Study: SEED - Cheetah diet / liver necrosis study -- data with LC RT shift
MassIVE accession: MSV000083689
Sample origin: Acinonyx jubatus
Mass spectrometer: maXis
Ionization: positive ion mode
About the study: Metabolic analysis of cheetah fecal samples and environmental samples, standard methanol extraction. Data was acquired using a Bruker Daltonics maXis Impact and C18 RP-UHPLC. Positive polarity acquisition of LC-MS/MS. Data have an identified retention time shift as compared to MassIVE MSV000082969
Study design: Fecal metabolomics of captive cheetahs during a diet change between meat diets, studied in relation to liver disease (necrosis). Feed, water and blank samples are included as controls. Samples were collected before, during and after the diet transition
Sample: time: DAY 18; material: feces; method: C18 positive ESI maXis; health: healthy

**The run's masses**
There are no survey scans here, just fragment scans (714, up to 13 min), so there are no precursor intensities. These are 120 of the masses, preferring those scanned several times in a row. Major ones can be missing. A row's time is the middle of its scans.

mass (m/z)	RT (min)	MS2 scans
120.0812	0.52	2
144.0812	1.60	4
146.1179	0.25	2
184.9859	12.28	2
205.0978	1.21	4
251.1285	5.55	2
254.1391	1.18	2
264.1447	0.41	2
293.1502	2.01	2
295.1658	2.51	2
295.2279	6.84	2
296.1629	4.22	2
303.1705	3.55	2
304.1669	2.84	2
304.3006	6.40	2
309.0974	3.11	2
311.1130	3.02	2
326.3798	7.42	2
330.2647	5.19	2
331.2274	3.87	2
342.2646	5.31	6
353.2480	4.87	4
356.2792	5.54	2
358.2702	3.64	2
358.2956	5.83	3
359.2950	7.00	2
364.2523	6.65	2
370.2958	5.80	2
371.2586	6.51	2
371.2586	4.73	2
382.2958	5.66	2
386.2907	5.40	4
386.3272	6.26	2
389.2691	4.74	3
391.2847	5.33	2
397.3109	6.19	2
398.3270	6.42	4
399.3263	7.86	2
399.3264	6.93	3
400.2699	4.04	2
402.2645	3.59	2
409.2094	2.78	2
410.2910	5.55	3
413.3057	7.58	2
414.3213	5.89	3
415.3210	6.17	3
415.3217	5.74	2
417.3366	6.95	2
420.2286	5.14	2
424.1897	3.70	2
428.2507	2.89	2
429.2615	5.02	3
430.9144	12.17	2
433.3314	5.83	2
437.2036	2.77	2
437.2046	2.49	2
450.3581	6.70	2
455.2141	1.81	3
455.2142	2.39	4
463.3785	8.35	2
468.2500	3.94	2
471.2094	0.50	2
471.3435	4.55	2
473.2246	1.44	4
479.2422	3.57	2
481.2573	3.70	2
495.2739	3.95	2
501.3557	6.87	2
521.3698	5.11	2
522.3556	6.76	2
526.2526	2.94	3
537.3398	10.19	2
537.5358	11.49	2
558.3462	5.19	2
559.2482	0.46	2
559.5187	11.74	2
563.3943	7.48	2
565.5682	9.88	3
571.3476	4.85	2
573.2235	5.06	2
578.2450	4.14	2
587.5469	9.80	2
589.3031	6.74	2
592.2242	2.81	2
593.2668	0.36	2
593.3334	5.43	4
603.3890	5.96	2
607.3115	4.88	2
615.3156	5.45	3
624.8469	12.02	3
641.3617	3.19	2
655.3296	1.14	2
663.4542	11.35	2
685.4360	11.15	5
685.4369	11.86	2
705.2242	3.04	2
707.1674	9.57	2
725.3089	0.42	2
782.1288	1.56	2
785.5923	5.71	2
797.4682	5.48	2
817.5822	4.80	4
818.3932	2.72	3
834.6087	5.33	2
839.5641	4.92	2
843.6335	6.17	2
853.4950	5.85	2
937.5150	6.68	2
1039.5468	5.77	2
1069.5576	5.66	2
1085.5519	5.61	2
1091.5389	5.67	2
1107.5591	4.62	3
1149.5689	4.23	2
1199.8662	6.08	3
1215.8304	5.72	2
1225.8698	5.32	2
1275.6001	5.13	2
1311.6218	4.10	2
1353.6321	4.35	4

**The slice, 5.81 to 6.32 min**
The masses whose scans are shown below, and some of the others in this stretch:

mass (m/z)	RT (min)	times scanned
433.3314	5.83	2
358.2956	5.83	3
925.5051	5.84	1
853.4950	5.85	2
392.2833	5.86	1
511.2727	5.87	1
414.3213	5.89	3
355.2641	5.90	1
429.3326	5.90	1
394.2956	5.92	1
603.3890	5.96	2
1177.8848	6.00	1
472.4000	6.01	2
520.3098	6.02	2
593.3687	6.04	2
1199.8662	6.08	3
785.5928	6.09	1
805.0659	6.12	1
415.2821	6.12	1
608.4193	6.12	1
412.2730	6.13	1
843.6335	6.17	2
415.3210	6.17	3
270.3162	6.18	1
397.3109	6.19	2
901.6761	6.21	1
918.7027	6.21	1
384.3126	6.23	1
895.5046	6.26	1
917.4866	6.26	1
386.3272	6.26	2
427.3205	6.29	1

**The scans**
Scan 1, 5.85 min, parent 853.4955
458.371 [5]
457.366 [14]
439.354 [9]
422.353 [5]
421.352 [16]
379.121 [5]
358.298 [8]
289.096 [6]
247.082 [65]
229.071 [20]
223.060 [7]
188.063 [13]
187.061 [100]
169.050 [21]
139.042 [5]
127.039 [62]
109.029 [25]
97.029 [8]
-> Ion C45H73O15+, likely [M+H]+ of C45H72O15; structure open.
Peaks: 97.029 = C5H5O2+ | 109.029 = C6H5O2+ | 127.039 = C6H7O3+ | 169.050 = C8H9O4+ | 187.061 = C8H11O5+ | 223.060 = C11H11O5+ | 229.071 = C10H13O6+ | 247.082 = C10H15O7+

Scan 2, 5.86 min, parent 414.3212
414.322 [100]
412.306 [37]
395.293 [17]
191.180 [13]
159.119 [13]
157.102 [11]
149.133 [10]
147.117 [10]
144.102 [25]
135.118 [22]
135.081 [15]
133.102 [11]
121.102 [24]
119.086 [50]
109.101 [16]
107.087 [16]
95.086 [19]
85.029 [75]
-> acylcarnitine; CAR 16:1;O; C23H43NO5; [M+H]+.
Peaks: 85.029 = C4H5O2+ | 95.086 = C7H11+ | 109.101 = C8H13+ | 119.086 = C9H11+ | 121.102 = C9H13+ | 133.102 = C10H13+ | 135.081 = C9H11O+ | 135.118 = C10H15+ | 144.102 = C7H14NO2+ | 147.117 = C11H15+ | 149.133 = C11H17+ | 157.102 = C12H13+ | 191.180 = C14H23+ | 414.322 = C23H44NO5+ precursor

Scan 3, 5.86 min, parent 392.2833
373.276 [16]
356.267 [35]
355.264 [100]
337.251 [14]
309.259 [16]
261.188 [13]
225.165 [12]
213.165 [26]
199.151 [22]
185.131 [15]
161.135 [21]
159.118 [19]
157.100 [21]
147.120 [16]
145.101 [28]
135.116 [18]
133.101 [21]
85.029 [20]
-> By mass alone: 145.101 C11H13+, 133.101 C10H13+, 85.029 C4H5O2+. Formula: undetermined. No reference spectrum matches.

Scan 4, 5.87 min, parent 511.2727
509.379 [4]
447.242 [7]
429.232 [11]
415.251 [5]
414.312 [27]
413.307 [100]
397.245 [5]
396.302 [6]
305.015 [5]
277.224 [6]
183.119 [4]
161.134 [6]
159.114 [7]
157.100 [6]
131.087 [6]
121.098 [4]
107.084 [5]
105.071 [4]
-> Ion formula C27H43O7S+; adduct and structure open.
Peaks: 105.071 = C8H9+ | 131.087 = C10H11+ | 161.134 = C12H17+ | 413.307 = C27H41O3+ (H2O4S lost) | 429.232 = C22H37O6S+ (C5H6O lost) | 447.242 = C22H39O7S+ (C5H4 lost)

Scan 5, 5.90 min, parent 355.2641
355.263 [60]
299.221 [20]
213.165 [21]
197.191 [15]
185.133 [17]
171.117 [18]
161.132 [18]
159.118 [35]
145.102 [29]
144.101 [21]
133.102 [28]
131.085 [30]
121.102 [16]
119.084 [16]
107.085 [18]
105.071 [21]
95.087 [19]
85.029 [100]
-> Ion formula C24H35O2+; adduct and structure open.
Peaks: 85.029 = C4H5O2+ | 105.071 = C8H9+ | 107.085 = C8H11+ | 121.102 = C9H13+ | 131.085 = C10H11+ | 133.102 = C10H13+ | 145.102 = C11H13+ | 159.118 = C12H15+ | 161.132 = C12H17+ | 171.117 = C13H15+ | 185.133 = C14H17+ | 197.191 = C13H25O+ | 213.165 = C16H21+ | 355.263 = C24H35O2+ precursor

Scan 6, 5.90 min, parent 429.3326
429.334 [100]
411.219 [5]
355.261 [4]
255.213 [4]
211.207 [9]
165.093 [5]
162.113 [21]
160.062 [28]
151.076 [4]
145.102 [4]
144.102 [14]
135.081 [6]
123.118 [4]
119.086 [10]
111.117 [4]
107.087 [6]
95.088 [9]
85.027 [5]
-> Ion C23H45N2O5+, likely [M+H]+ of C23H44N2O5; structure open. This scan alone may not settle the call.
Peaks: 111.117 = C8H15+ | 119.086 = C9H11+ | 123.118 = C9H15+ | 135.081 = C9H11O+ | 144.102 = C7H14NO2+ | 145.102 = C11H13+ | 151.076 = C9H11O2+ | 160.062 = C6H10NO4+ | 162.113 = C7H16NO3+ | 211.207 = C14H27O+ | 355.261 = C19H35N2O4+ (C4H10O lost) | 429.334 = C23H45N2O5+ precursor
Candidates for C23H44N2O5 [M+H]+, with the chance of each: CCCCCCCCCCCCCC(=O)NCC(=O)OC(CC(=O)[O-])C[N+](C)(C)C (in silico): 18% | other: 82%

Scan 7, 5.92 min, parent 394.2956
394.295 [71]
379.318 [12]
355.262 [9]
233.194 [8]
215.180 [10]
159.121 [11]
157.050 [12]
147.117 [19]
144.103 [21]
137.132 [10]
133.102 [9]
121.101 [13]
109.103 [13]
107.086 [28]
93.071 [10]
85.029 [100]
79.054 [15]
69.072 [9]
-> Ion formula C23H40NO4+; adduct and structure open.
Peaks: 79.054 = C6H7+ | 85.029 = C4H5O2+ | 107.086 = C8H11+ | 121.101 = C9H13+ | 133.102 = C10H13+ | 137.132 = C10H17+ | 144.103 = C7H14NO2+ | 147.117 = C11H15+ | 157.050 = C7H9O4+ | 215.180 = C16H23+ | 394.295 = C23H40NO4+ precursor

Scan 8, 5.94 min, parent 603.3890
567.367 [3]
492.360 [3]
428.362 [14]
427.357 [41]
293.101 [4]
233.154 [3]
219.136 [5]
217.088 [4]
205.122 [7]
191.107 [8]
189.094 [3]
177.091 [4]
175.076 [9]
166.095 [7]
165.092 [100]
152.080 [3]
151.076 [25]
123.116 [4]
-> Precursor loses C6H8O6 to 427.357. By mass alone: 151.076 C9H11O2+. Formula: undetermined. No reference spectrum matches.

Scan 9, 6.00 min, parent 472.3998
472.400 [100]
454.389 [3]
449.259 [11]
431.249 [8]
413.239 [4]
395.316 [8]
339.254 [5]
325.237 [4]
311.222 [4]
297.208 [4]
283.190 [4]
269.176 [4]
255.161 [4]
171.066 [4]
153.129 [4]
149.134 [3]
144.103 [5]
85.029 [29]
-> Fragments are those of a acylcarnitine. Mass fits CAR 20:0;O, C27H53NO5, as [M+H]+.
Peaks: 85.029 = C4H5O2+ | 144.103 = C7H14NO2+ | 153.129 = C10H17O+ | 171.066 = C8H11O4+ | 255.161 = C14H23O4+ | 395.316 = C24H43O4+ | 454.389 = C27H52NO4+ (H2O lost) | 472.400 = C27H54NO5+ precursor

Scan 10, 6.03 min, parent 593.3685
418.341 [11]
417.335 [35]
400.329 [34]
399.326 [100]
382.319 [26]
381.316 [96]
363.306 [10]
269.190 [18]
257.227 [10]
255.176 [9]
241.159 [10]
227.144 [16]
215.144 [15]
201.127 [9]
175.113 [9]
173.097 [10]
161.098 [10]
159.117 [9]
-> Ion C33H53O9+, likely [M+H]+ of C33H52O9; structure open.
Peaks: 159.117 = C12H15+ | 173.097 = C12H13O+ | 175.113 = C12H15O+ | 201.127 = C14H17O+ | 215.144 = C15H19O+ | 227.144 = C16H19O+ | 241.159 = C17H21O+ | 255.176 = C18H23O+ | 257.227 = C19H29+ | 269.190 = C19H25O+ | 363.306 = C27H39+ | 381.316 = C27H41O+ | 399.326 = C27H43O2+

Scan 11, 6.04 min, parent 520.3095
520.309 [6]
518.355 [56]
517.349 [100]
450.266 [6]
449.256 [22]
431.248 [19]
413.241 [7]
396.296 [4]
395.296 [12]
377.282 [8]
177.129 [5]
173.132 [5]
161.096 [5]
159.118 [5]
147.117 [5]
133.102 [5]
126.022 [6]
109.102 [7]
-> Tentative composition C25H46NO10+. This spectrum alone may not be enough to confirm it. Some main peaks are unassigned, so the spectrum may be mixed.

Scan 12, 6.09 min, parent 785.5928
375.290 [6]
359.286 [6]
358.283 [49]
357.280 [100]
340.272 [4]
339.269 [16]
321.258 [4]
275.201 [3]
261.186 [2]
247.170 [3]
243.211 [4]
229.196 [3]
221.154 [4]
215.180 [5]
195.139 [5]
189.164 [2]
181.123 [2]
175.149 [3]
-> Ion formula C48H81O8+; adduct and structure open.
Peaks: 195.139 = C12H19O2+ | 215.180 = C16H23+ | 321.258 = C24H33+ | 339.269 = C24H35O+ | 357.280 = C24H37O2+ | 375.290 = C24H39O3+

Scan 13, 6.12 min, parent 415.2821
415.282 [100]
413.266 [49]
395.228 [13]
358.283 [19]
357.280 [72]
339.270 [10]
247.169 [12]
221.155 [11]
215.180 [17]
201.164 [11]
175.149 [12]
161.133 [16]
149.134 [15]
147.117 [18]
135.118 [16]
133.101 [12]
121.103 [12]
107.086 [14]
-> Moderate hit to Deoxycholic acid, CC(CCC(=O)O)C1CCC2C3CCC4CC(O)CCC4(C)C3CC(O)C12C; C24H40O4 as [M+Na]+. The formula is firmer than the structure. The spectrum does not separate it from ChenoDeoxyCholic acid (CC(CCC(=O)O)C1CCC2C3C(O)CC4CC(O)CCC4(C)C3CCC12C).
Peaks: 107.086 = C8H11+ | 133.101 = C10H13+ | 135.118 = C10H15+ | 147.117 = C11H15+ | 149.134 = C11H17+ | 161.133 = C12H17+ | 175.149 = C13H19+ | 201.164 = C15H21+ | 215.180 = C16H23+ | 221.155 = C14H21O2+ | 247.169 = C16H23O2+ | 339.270 = C24H35O+ | 357.280 = C24H37O2+ | 415.282 = C24H40NaO4+ precursor

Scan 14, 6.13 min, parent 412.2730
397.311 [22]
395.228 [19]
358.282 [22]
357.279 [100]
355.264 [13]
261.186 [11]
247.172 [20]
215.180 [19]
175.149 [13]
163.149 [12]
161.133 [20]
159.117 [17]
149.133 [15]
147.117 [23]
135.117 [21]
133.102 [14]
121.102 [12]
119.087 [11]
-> By mass alone: 163.149 C12H19+, 161.133 C12H17+, 159.117 C12H15+, 149.133 C11H17+, 147.117 C11H15+, 135.117 C10H15+, 133.102 C10H13+, 121.102 C9H13+, 119.087 C9H11+. Formula: undetermined. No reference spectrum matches.

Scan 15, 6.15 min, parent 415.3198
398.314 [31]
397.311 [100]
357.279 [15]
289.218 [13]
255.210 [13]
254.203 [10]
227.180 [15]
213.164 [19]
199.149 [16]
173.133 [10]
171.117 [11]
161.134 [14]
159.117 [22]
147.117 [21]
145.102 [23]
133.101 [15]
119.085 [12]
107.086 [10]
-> Ion formula C27H43O3+; adduct and structure open.
Peaks: 107.086 = C8H11+ | 119.085 = C9H11+ | 133.101 = C10H13+ | 145.102 = C11H13+ | 147.117 = C11H15+ | 159.117 = C12H15+ | 161.134 = C12H17+ | 171.117 = C13H15+ | 173.133 = C13H17+ | 199.149 = C15H19+ | 213.164 = C16H21+ | 227.180 = C17H23+ | 289.218 = C19H29O2+ | 357.279 = C24H37O2+ (C3H6O lost) | 397.311 = C27H41O2+ (H2O lost)

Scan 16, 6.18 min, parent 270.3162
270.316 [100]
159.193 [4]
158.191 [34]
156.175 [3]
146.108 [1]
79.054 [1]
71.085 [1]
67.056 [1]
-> [M]+ of C18H40N, probably Dimethyldioctylammonium, CCCCCCCC[N+](C)(C)CCCCCCCC. Likely class: Organonitrogen compounds.
Peaks: 156.175 = C10H22N+ | 158.191 = C10H24N+ | 270.316 = C18H40N+ precursor
Candidates for C18H40N [M]+, with the chance of each: Dimethyldioctylammonium, CCCCCCCC[N+](C)(C)CCCCCCCC: 83% | other: 17%

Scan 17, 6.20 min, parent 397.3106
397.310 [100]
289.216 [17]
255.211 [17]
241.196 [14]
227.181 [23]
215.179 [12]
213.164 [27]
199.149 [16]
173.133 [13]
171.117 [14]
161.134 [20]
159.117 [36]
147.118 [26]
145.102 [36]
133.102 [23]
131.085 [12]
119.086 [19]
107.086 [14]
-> Ion formula C27H41O2+; adduct and structure open.
Peaks: 107.086 = C8H11+ | 119.086 = C9H11+ | 131.085 = C10H11+ | 133.102 = C10H13+ | 145.102 = C11H13+ | 147.118 = C11H15+ | 159.117 = C12H15+ | 161.134 = C12H17+ | 171.117 = C13H15+ | 173.133 = C13H17+ | 199.149 = C15H19+ | 213.164 = C16H21+ | 215.179 = C16H23+ | 227.181 = C17H23+ | 241.196 = C18H25+ | 255.211 = C19H27+ | 289.216 = C19H29O2+ | 397.310 = C27H41O2+ precursor

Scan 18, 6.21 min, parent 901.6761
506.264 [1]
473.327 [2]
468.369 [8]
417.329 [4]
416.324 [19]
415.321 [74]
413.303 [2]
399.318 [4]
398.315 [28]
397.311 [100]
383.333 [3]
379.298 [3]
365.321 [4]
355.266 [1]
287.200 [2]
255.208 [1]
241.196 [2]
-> Ion formula C54H93O10+; adduct and structure open.
Peaks: 397.311 = C27H41O2+ | 415.321 = C27H43O3+

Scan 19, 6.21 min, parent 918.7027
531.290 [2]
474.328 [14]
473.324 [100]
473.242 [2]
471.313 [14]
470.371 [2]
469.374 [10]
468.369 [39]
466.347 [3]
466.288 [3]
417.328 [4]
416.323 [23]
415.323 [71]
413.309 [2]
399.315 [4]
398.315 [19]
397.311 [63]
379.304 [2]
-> Likely trihydroxycholestanoic acid, CC(CCCC(C)C1CCC2C3C(O)CC4CC(O)CCC4(C)C3CC(O)C12C)C(=O)O or a close isomer (C27H46O5, [2M+NH4]+). This ion alone may not settle the call.
Peaks: 397.311 = C27H41O2+ | 415.323 = C27H43O3+ | 468.369 = C27H50NO5+ | 471.313 = C29H43O5+ | 473.324 = C36H41+

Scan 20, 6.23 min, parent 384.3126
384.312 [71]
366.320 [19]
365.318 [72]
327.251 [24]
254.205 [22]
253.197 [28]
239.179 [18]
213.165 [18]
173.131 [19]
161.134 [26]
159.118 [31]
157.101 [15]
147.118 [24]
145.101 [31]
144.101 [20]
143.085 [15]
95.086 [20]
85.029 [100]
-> Ion formula C22H42NO4+; adduct and structure open. This scan alone may not settle the call.
Peaks: 85.029 = C4H5O2+ | 95.086 = C7H11+ | 143.085 = C11H11+ | 147.118 = C11H15+ | 157.101 = C12H13+ | 159.118 = C12H15+ | 161.134 = C12H17+ | 253.197 = C19H25+ | 254.205 = C19H26+• | 384.312 = C22H42NO4+ precursor

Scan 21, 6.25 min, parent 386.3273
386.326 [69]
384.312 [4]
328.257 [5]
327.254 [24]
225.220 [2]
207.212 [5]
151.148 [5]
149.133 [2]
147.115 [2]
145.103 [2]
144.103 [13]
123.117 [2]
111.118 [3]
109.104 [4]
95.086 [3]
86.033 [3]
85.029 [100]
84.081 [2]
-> acylcarnitine; CAR 15:0; C22H43NO4; [M+H]+.
Peaks: 85.029 = C4H5O2+ | 144.103 = C7H14NO2+ | 151.148 = C11H19+ | 207.212 = C15H27+ | 327.254 = C19H35O4+ (C3H9N lost) | 386.326 = C22H44NO4+ precursor

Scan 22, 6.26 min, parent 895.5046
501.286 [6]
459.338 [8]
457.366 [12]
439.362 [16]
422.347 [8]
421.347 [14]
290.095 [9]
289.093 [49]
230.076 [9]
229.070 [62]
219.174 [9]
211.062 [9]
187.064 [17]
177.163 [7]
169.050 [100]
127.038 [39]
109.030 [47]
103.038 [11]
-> Ion C47H75O16+, likely [M+H]+ of C47H74O16; structure open.
Peaks: 103.038 = C4H7O3+ | 109.030 = C6H5O2+ | 169.050 = C8H9O4+ | 219.174 = C15H23O+ | 229.070 = C10H13O6+ | 289.093 = C12H17O8+ | 421.347 = C30H45O+ | 501.286 = C29H41O7+

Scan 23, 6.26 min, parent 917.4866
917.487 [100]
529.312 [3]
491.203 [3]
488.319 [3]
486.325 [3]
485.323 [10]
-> Appears at about the same time as scan 22, and the two masses fit one molecule, C47H74O16, as [M+H]+ there and [M+Na]+ here. So this ion is probably C47H74NaO16+.
Peaks: 491.203 = C36H27O2+ | 917.487 = C47H74NaO16+ precursor

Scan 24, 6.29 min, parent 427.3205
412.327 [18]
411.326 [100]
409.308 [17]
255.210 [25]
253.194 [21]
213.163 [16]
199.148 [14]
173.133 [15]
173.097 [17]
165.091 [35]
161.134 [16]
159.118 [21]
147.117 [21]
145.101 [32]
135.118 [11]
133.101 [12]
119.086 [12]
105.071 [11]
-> By mass alone: 173.133 C13H17+, 159.118 C12H15+, 147.117 C11H15+, 145.101 C11H13+, 133.101 C10H13+, 119.086 C9H11+. Candidate ion formulas, none certain: C26H44NaO3+ 0.28. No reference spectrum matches. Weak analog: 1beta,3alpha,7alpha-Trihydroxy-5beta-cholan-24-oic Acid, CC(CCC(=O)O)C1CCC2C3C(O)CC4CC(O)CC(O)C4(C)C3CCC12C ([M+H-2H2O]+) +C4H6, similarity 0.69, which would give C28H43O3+.

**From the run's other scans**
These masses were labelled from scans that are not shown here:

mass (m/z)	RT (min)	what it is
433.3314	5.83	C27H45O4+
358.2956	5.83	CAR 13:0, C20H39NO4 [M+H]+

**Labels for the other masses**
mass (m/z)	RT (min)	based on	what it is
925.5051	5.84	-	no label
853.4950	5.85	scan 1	probably C45H72O15 [M+H]+
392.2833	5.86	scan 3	no label
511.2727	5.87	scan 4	C27H43O7S+
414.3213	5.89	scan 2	CAR 16:1;O, C23H43NO5 [M+H]+
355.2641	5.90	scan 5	C24H35O2+
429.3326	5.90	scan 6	probably C23H44N2O5 [M+H]+
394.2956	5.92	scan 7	C23H40NO4+
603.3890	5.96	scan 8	no label
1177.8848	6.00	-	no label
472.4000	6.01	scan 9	CAR 20:0;O, C27H53NO5 [M+H]+
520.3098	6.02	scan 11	tentatively C25H46NO10+ (the spectrum may be mixed)
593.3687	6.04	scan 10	probably C33H52O9 [M+H]+
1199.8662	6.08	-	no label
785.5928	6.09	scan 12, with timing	probably [2M+H]+ of the molecule that gives 415.2821 (tentatively Deoxycholic acid or an isomer)
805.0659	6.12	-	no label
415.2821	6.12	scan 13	tentatively Deoxycholic acid or an isomer, C24H40O4 [M+Na]+
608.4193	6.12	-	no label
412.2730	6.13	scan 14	no label
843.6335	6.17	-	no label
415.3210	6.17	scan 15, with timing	probably [M+H-2H2O]+ of the molecule that gives 918.7027 (likely trihydroxycholestanoic acid or an isomer)
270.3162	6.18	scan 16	likely Dimethyldioctylammonium, C18H40N [M]+, usually a lab contaminant
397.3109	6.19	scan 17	C27H41O2+
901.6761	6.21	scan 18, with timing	probably [2M+H]+ of the molecule that gives 918.7027 (likely trihydroxycholestanoic acid or an isomer)
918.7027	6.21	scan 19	likely trihydroxycholestanoic acid or an isomer, C27H46O5 [2M+NH4]+
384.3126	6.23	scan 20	probably C22H42NO4+
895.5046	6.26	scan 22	probably C47H74O16 [M+H]+
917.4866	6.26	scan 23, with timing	probably [M+Na]+ of the molecule that gives 895.5046 (C47H74O16)
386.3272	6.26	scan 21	CAR 15:0, C22H43NO4 [M+H]+
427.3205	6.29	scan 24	no label

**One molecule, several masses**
- At 6.12 min, 2 masses probably come from one molecule, tentatively Deoxycholic acid or an isomer (C24H40O4): 415.2821 [M+Na]+ and 785.5928 [2M+H]+.
- At 6.21 min, 3 masses probably come from one molecule, likely trihydroxycholestanoic acid or an isomer (C27H46O5): 918.7027 [2M+NH4]+, 415.3210 [M+H-2H2O]+ and 901.6761 [2M+H]+.
- At 6.26 min, 2 masses probably come from one molecule, C47H74O16: 895.5046 [M+H]+ and 917.4866 [M+Na]+.